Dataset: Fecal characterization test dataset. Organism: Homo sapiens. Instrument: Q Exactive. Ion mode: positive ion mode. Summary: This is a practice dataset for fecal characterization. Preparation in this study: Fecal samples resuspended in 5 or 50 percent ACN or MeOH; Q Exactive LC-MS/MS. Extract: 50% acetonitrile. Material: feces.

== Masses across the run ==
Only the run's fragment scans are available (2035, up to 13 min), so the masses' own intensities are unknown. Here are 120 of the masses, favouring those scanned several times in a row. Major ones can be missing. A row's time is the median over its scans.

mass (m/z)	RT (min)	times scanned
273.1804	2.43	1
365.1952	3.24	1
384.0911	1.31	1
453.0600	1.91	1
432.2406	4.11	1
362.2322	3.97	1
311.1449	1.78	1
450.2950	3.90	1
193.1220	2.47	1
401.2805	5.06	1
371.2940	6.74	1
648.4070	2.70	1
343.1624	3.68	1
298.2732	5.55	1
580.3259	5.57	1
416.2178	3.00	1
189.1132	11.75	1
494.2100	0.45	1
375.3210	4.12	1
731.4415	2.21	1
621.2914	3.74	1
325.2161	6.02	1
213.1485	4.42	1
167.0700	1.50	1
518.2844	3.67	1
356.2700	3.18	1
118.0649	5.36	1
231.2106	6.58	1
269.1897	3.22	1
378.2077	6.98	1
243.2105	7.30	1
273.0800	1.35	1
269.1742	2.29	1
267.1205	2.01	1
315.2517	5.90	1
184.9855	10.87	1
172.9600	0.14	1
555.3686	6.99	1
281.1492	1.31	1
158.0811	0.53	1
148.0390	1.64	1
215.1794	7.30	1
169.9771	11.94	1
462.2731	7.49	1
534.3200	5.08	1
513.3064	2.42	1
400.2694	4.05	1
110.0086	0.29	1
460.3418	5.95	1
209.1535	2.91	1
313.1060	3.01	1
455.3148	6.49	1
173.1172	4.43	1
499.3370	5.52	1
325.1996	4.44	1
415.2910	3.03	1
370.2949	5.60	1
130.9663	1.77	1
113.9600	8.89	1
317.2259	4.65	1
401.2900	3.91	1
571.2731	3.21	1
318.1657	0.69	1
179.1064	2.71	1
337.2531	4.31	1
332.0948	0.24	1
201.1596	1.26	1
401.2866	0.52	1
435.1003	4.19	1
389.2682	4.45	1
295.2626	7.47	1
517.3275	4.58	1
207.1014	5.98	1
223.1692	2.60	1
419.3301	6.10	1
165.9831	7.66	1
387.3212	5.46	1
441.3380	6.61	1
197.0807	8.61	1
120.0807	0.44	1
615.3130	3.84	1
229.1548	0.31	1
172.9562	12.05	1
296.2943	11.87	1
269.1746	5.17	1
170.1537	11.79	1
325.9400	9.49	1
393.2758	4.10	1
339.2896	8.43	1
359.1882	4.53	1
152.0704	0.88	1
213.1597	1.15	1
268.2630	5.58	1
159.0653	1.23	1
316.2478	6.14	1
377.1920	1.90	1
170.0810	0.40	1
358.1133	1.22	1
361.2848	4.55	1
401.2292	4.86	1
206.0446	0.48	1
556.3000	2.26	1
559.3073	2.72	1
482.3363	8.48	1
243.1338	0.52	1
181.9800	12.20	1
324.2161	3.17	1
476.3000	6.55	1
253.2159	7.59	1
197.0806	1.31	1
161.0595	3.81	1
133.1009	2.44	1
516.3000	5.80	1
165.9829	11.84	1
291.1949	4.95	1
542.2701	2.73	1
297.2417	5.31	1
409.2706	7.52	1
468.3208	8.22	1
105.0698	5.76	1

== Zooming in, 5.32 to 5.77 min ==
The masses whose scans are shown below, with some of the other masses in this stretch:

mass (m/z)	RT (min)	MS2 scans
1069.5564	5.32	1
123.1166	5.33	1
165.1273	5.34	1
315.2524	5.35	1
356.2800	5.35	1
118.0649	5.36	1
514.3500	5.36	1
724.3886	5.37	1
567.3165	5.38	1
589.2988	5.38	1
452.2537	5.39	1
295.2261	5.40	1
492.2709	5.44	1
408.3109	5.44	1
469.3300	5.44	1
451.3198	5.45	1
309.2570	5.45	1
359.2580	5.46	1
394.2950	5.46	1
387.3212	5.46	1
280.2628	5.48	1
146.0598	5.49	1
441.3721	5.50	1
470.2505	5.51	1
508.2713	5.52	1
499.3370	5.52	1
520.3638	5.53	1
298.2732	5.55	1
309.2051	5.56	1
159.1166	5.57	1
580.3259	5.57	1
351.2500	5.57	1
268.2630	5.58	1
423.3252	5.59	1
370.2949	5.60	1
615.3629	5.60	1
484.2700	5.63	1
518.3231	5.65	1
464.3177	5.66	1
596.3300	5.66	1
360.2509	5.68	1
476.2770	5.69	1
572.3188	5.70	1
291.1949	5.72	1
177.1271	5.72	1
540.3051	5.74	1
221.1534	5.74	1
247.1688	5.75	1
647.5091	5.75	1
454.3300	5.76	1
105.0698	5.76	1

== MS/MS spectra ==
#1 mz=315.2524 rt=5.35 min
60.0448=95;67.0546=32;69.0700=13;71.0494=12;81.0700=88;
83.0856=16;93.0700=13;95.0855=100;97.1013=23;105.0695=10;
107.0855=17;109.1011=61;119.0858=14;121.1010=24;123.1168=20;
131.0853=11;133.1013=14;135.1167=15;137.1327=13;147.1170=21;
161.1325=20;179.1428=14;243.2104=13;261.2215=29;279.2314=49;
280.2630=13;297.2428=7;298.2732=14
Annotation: A weak lead: FA 18:1;O2, C18H34O4, [M+H]+. (p = 0.58).
Peaks:
297.2428 C18H33O3+ (loss of H2O)
279.2314 C18H31O2+ (loss of 2 H2O)
261.2215 C18H29O+ (loss of 3 H2O)
243.2104 C18H27+
161.1325 C12H17+
147.1170 C11H15+
137.1327 C10H17+
135.1167 C10H15+
133.1013 C10H13+
131.0853 C10H11+
123.1168 C9H15+
121.1010 C9H13+
119.0858 C9H11+
109.1011 C8H13+
107.0855 C8H11+
105.0695 C8H9+
97.1013 C7H13+
95.0855 C7H11+
93.0700 C7H9+
83.0856 C6H11+
81.0700 C6H9+
71.0494 C4H7O+
69.0700 C5H9+
67.0546 C5H7+

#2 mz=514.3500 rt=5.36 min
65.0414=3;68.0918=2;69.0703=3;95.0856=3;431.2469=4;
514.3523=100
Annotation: The ion is C29H49NNaO5+. This ion alone may not settle the call.

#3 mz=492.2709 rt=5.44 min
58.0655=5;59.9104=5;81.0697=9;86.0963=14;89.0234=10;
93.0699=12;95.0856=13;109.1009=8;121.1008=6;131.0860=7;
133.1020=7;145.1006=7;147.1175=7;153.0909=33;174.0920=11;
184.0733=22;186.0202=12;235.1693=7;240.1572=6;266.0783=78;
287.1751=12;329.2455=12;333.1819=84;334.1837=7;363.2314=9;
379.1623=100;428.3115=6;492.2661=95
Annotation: By mass alone: 145.1006 C11H13+, 131.0860 C10H11+, 121.1008 C9H13+, 109.1009 C8H13+, 95.0856 C7H11+, 93.0699 C7H9+, 89.0234 C3H5O3+, 86.0963 C5H12N+, 81.0697 C6H9+, 58.0655 C3H8N+.

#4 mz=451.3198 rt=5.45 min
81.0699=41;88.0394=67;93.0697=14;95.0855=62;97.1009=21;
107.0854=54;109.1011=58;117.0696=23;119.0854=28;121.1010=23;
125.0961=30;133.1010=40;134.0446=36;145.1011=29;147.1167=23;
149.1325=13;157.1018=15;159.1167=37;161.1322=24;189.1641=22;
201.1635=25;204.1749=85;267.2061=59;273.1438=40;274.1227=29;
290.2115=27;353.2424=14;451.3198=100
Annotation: Tentative composition C30H43O3+. This scan alone may not settle the call. (p = 0.89).
Peaks:
451.3198 C30H43O3+ (precursor)
201.1635 C15H21+
189.1641 C14H21+
161.1322 C12H17+
159.1167 C12H15+
157.1018 C12H13+
149.1325 C11H17+
147.1167 C11H15+
145.1011 C11H13+
133.1010 C10H13+
125.0961 C8H13O+
121.1010 C9H13+
119.0854 C9H11+
117.0696 C9H9+
109.1011 C8H13+
107.0854 C8H11+
97.1009 C7H13+
95.0855 C7H11+
93.0697 C7H9+
81.0699 C6H9+

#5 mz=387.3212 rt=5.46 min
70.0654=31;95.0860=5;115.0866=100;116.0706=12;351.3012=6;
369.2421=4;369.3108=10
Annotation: [M+H]+ of C21H42N2O4; a weak lead is 3-hydroxyhexadecanoyl ornithine, CCCCCCCCCCCCCC(O)CC(=O)NC(CCCN)C(=O)O or something close to it. (p = 0.55).
Peaks:
369.3108 C21H41N2O3+ (loss of H2O)
351.3012 C21H39N2O2+ (loss of 2 H2O)
116.0706 C5H10NO2+
115.0866 C5H11N2O+
95.0860 C7H11+
70.0654 C4H8N+

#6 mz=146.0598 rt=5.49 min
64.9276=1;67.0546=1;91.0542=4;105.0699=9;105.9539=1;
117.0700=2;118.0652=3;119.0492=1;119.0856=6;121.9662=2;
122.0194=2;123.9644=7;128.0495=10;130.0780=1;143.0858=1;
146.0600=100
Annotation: The ion is C9H8NO+.

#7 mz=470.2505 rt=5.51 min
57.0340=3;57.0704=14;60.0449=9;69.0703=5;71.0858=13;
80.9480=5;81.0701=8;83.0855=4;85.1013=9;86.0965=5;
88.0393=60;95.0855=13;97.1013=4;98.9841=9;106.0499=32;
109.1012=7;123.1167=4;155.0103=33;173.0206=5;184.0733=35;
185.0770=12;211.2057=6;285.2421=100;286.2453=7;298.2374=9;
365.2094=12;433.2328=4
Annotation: A weak lead: LPS 14:0, C20H40NO9P, [M+H]+. (p = 0.58).
Peaks:
365.2094 C17H34O6P+
298.2374 C17H32NO3+
285.2421 C17H33O3+
211.2057 C14H27O+
184.0733 C5H15NO4P+
173.0206 C3H10O6P+
155.0103 C3H8O5P+
123.1167 C9H15+
109.1012 C8H13+
106.0499 C3H8NO3+
98.9841 H4O4P+
95.0855 C7H11+
88.0393 C3H6NO2+
86.0965 C5H12N+
85.1013 C6H13+
81.0701 C6H9+
71.0858 C5H11+
69.0703 C5H9+
60.0449 C2H6NO+
57.0704 C4H9+

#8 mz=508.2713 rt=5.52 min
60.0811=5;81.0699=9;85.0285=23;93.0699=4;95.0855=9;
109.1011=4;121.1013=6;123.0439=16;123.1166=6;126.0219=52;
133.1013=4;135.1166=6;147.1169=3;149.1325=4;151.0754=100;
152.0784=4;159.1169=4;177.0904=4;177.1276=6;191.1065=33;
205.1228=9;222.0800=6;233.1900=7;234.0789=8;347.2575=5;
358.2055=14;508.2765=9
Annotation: Tentative composition C27H42NO6S+. (p = 0.62).
Peaks:
508.2765 C27H42NO6S+ (precursor)
358.2055 C18H32NO4S+
347.2575 C22H35O3+
234.0789 C9H16NO4S+
233.1900 C16H25O+
222.0800 C8H16NO4S+
205.1228 C13H17O2+
191.1065 C12H15O2+
177.1276 C12H17O+
159.1169 C12H15+
151.0754 C9H11O2+
135.1166 C10H15+
126.0219 C2H8NO3S+
123.1166 C9H15+
123.0439 C7H7O2+
121.1013 C9H13+
109.1011 C8H13+
95.0855 C7H11+
85.0285 C4H5O2+
81.0699 C6H9+
60.0811 C3H10N+
Candidates for C27H41NO6S [M+H]+, with the chance of each:
CC(=CCCC1(C)CCc2cc(O)c(C)c(C)c2O1)CCC=C(C)CCC(=O)NCCS(=O)(=O)O (in silico) (0.13)
none of these (0.87)

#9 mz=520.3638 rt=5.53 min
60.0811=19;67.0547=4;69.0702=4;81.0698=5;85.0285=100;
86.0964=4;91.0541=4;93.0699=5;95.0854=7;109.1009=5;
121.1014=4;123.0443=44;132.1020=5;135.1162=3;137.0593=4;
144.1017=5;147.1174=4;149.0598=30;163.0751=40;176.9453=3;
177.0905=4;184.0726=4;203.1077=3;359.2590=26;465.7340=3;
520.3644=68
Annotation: Likely formula C30H49NO6 ([M+H]+, ion C30H50NO6+). (p = 0.76).
Peaks:
520.3644 C30H50NO6+ (precursor)
359.2590 C23H35O3+
163.0751 C10H11O2+
149.0598 C9H9O2+
147.1174 C11H15+
144.1017 C7H14NO2+
132.1020 C6H14NO2+
123.0443 C7H7O2+
109.1009 C8H13+
95.0854 C7H11+
93.0699 C7H9+
91.0541 C7H7+
86.0964 C5H12N+
85.0285 C4H5O2+
81.0698 C6H9+
69.0702 C5H9+
60.0811 C3H10N+
Candidates for C30H49NO6 [M+H]+, with the chance of each:
C[N+](C)(C)CC(CC(=O)[O-])OC(=O)CCCCCC=CCCCCCCCCCc1cc(O)cc(O)c1 (in silico) (0.18)
none of these (0.82)

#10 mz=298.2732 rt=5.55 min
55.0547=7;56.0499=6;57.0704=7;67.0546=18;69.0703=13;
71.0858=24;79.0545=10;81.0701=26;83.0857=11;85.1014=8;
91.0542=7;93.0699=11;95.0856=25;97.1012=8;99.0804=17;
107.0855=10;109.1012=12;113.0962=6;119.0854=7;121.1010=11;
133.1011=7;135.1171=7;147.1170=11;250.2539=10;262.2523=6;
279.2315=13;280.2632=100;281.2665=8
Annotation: Likely formula C18H35NO2 ([M+H]+, ion C18H36NO2+). (p = 0.85).
Peaks:
280.2632 C18H34NO+ (loss of H2O)
262.2523 C18H32N+ (loss of 2 H2O)
250.2539 C17H32N+ (loss of CH4O2)
147.1170 C11H15+
135.1171 C10H15+
133.1011 C10H13+
121.1010 C9H13+
119.0854 C9H11+
113.0962 C7H13O+
109.1012 C8H13+
107.0855 C8H11+
99.0804 C6H11O+
97.1012 C7H13+
95.0856 C7H11+
93.0699 C7H9+
91.0542 C7H7+
85.1014 C6H13+
83.0857 C6H11+
81.0701 C6H9+
79.0545 C6H7+
71.0858 C5H11+
69.0703 C5H9+
67.0546 C5H7+
57.0704 C4H9+
56.0499 C3H6N+
55.0547 C4H7+

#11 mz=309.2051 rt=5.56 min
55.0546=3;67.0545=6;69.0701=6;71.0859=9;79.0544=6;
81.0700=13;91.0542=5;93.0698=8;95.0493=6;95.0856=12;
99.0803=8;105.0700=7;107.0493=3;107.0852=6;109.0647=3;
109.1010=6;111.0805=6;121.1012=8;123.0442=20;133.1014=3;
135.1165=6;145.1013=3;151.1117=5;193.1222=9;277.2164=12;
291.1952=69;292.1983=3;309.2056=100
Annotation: A weak lead: FA 18:4;O2, C18H28O4, [M+H]+. (p = 0.60).
Peaks:
309.2056 C18H29O4+ (precursor)
291.1952 C18H27O3+ (loss of H2O)
193.1222 C12H17O2+
151.1117 C10H15O+
145.1013 C11H13+
135.1165 C10H15+
133.1014 C10H13+
123.0442 C7H7O2+
121.1012 C9H13+
111.0805 C7H11O+
109.1010 C8H13+
107.0852 C8H11+
105.0700 C8H9+
99.0803 C6H11O+
95.0856 C7H11+
95.0493 C6H7O+
93.0698 C7H9+
91.0542 C7H7+
81.0700 C6H9+
79.0544 C6H7+
71.0859 C5H11+
69.0701 C5H9+
67.0545 C5H7+
55.0546 C4H7+

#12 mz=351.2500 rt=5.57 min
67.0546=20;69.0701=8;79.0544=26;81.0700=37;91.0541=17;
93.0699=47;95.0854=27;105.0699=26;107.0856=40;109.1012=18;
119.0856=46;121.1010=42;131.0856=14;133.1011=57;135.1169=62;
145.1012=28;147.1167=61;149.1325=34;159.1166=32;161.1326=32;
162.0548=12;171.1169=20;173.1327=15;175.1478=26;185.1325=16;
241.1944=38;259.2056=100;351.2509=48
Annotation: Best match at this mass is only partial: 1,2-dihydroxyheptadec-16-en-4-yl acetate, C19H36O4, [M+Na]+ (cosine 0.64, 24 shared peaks). Ranked ion formulas (unconfirmed): C19H36NaO4+, score 0.19. By mass alone: 149.1325 C11H17+, 147.1167 C11H15+, 145.1012 C11H13+, 135.1169 C10H15+, 133.1011 C10H13+, 131.0856 C10H11+, 121.1010 C9H13+, 119.0856 C9H11+, 109.1012 C8H13+, 107.0856 C8H11+, 105.0699 C8H9+, 95.0854 C7H11+, 93.0699 C7H9+, 91.0541 C7H7+, 81.0700 C6H9+, 79.0544 C6H7+, 69.0701 C5H9+, 67.0546 C5H7+.

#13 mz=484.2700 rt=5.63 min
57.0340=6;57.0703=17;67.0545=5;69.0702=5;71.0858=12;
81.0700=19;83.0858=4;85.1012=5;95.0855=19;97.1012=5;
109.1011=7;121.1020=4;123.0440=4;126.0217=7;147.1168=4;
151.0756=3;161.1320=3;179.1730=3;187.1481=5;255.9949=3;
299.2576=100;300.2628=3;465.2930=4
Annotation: Ranked ion formulas (unconfirmed): C28H38NO6+, score 0.28. By mass alone: 109.1011 C8H13+, 97.1012 C7H13+, 95.0855 C7H11+, 81.0700 C6H9+, 71.0858 C5H11+, 69.0702 C5H9+, 57.0703 C4H9+, 57.0340 C3H5O+.

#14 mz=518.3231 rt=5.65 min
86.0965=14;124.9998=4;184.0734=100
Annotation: Likely formula C26H48NO7P ([M+H]+, ion C26H49NO7P+). (p = 0.77). Class: Glycerophospholipids.
Peaks:
184.0734 C5H15NO4P+
124.9998 C2H6O4P+
86.0965 C5H12N+

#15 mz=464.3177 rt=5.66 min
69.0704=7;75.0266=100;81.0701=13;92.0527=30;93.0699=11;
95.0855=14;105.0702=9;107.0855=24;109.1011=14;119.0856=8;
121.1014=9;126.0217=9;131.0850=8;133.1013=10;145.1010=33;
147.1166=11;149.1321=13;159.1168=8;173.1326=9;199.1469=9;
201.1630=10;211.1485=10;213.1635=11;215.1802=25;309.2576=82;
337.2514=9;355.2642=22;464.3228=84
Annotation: Ranked ion formulas (unconfirmed): C27H46NO3S+, score 0.47. By mass alone: 173.1326 C13H17+, 159.1168 C12H15+, 149.1321 C11H17+, 147.1166 C11H15+, 145.1010 C11H13+, 133.1013 C10H13+, 131.0850 C10H11+, 121.1014 C9H13+, 119.0856 C9H11+, 109.1011 C8H13+, 107.0855 C8H11+, 105.0702 C8H9+, 95.0855 C7H11+, 93.0699 C7H9+, 81.0701 C6H9+, 69.0704 C5H9+.

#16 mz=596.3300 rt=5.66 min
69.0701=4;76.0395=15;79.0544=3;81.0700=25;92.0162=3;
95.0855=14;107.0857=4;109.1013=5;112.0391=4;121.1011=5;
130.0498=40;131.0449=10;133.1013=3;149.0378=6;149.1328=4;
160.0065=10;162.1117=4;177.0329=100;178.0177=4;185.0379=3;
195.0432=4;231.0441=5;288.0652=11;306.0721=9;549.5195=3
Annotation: By mass alone: 130.0498 C5H8NO3+, 121.1011 C9H13+, 109.1013 C8H13+, 95.0855 C7H11+, 81.0700 C6H9+, 76.0395 C2H6NO2+.

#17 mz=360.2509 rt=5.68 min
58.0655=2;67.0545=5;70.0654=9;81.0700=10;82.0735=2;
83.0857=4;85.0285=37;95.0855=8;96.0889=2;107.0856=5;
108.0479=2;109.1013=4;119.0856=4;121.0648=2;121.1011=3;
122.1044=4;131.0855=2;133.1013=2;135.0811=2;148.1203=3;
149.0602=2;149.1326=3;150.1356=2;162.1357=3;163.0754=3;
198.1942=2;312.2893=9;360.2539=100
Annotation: Tentative composition C22H34NO3+. (p = 0.78).
Peaks:
360.2539 C22H34NO3+ (precursor)
163.0754 C10H11O2+
149.1326 C11H17+
149.0602 C9H9O2+
135.0811 C9H11O+
133.1013 C10H13+
131.0855 C10H11+
121.1011 C9H13+
121.0648 C8H9O+
119.0856 C9H11+
109.1013 C8H13+
107.0856 C8H11+
95.0855 C7H11+
85.0285 C4H5O2+
83.0857 C6H11+
81.0700 C6H9+
70.0654 C4H8N+
67.0545 C5H7+
58.0655 C3H8N+

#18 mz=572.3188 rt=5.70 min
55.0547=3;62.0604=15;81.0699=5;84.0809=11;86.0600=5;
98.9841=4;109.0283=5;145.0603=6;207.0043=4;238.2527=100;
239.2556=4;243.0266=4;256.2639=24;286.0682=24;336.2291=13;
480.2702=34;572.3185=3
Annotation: By mass alone: 145.0603 C5H9N2O3+, 86.0600 C4H8NO+, 84.0809 C5H10N+, 81.0699 C6H9+, 62.0604 C2H8NO+.

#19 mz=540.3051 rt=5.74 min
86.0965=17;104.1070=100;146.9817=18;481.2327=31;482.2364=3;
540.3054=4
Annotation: Elutes with scan 14, and the two masses fit one molecule, C26H48NO7P, as [M+H]+ there and [M+Na]+ here. That would make the ion C26H48NNaO7P+.
Peaks:
540.3054 C26H48NNaO7P+ (precursor)
481.2327 C23H39NaO7P+ (loss of C3H9N)
146.9817 C2H5NaO4P+
104.1070 C5H14NO+
86.0965 C5H12N+

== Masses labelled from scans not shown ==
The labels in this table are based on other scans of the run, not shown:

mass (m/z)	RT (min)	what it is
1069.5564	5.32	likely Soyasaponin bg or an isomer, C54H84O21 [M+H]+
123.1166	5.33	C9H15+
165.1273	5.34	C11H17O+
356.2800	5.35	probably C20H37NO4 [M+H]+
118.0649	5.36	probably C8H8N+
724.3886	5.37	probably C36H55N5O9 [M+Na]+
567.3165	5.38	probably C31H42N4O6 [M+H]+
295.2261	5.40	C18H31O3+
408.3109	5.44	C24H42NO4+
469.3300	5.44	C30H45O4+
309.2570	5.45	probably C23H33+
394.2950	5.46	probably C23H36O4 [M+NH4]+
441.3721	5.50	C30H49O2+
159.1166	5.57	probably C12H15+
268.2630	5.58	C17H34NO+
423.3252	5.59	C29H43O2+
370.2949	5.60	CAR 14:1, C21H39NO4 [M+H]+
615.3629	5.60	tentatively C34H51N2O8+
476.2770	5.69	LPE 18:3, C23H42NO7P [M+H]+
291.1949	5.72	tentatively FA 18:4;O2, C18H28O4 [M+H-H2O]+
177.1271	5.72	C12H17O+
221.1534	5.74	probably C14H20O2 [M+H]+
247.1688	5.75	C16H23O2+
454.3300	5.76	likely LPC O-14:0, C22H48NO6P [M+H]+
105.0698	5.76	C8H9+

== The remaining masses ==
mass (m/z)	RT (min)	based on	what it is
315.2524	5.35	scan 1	tentatively FA 18:1;O2, C18H34O4 [M+H]+
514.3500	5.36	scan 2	probably C29H49NNaO5+
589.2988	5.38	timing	probably [M+Na]+ of the molecule that gives 567.3165 (C31H42N4O6)
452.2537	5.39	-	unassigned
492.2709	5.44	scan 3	unassigned
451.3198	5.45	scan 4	tentatively C30H43O3+
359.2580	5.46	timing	probably [M+H-H2O]+ of the molecule that gives 394.2950 (C23H36O4)
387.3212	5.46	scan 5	tentatively 3-hydroxyhexadecanoyl ornithine or an isomer, C21H42N2O4 [M+H]+
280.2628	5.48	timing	probably [M+H-H2O]+ of the molecule that gives 298.2732 (C18H35NO2)
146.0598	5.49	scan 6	probably C9H8NO+
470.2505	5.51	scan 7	tentatively LPS 14:0, C20H40NO9P [M+H]+
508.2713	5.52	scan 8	tentatively C27H42NO6S+
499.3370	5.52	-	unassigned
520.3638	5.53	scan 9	probably C30H49NO6 [M+H]+
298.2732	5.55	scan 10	probably C18H35NO2 [M+H]+
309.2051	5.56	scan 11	tentatively FA 18:4;O2, C18H28O4 [M+H]+
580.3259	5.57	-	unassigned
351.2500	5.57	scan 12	unassigned
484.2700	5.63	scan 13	unassigned
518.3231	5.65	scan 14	probably C26H48NO7P [M+H]+
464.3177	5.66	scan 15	unassigned
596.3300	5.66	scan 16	unassigned
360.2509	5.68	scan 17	tentatively C22H34NO3+
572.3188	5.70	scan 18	unassigned
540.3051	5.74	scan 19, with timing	probably [M+Na]+ of the molecule that gives 518.3231 (C26H48NO7P)
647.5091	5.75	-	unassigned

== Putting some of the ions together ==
- At 5.38 min, 2 masses probably come from one molecule, C31H42N4O6: 567.3165 [M+H]+ and 589.2988 [M+Na]+.
- At 5.46 min, 2 masses probably come from one molecule, C23H36O4: 394.2950 [M+NH4]+ and 359.2580 [M+H-H2O]+.
- At 5.55 min, 2 masses probably come from one molecule, C18H35NO2: 298.2732 [M+H]+ and 280.2628 [M+H-H2O]+.
- At 5.65 min, 2 masses probably come from one molecule, C26H48NO7P: 518.3231 [M+H]+ and 540.3051 [M+Na]+.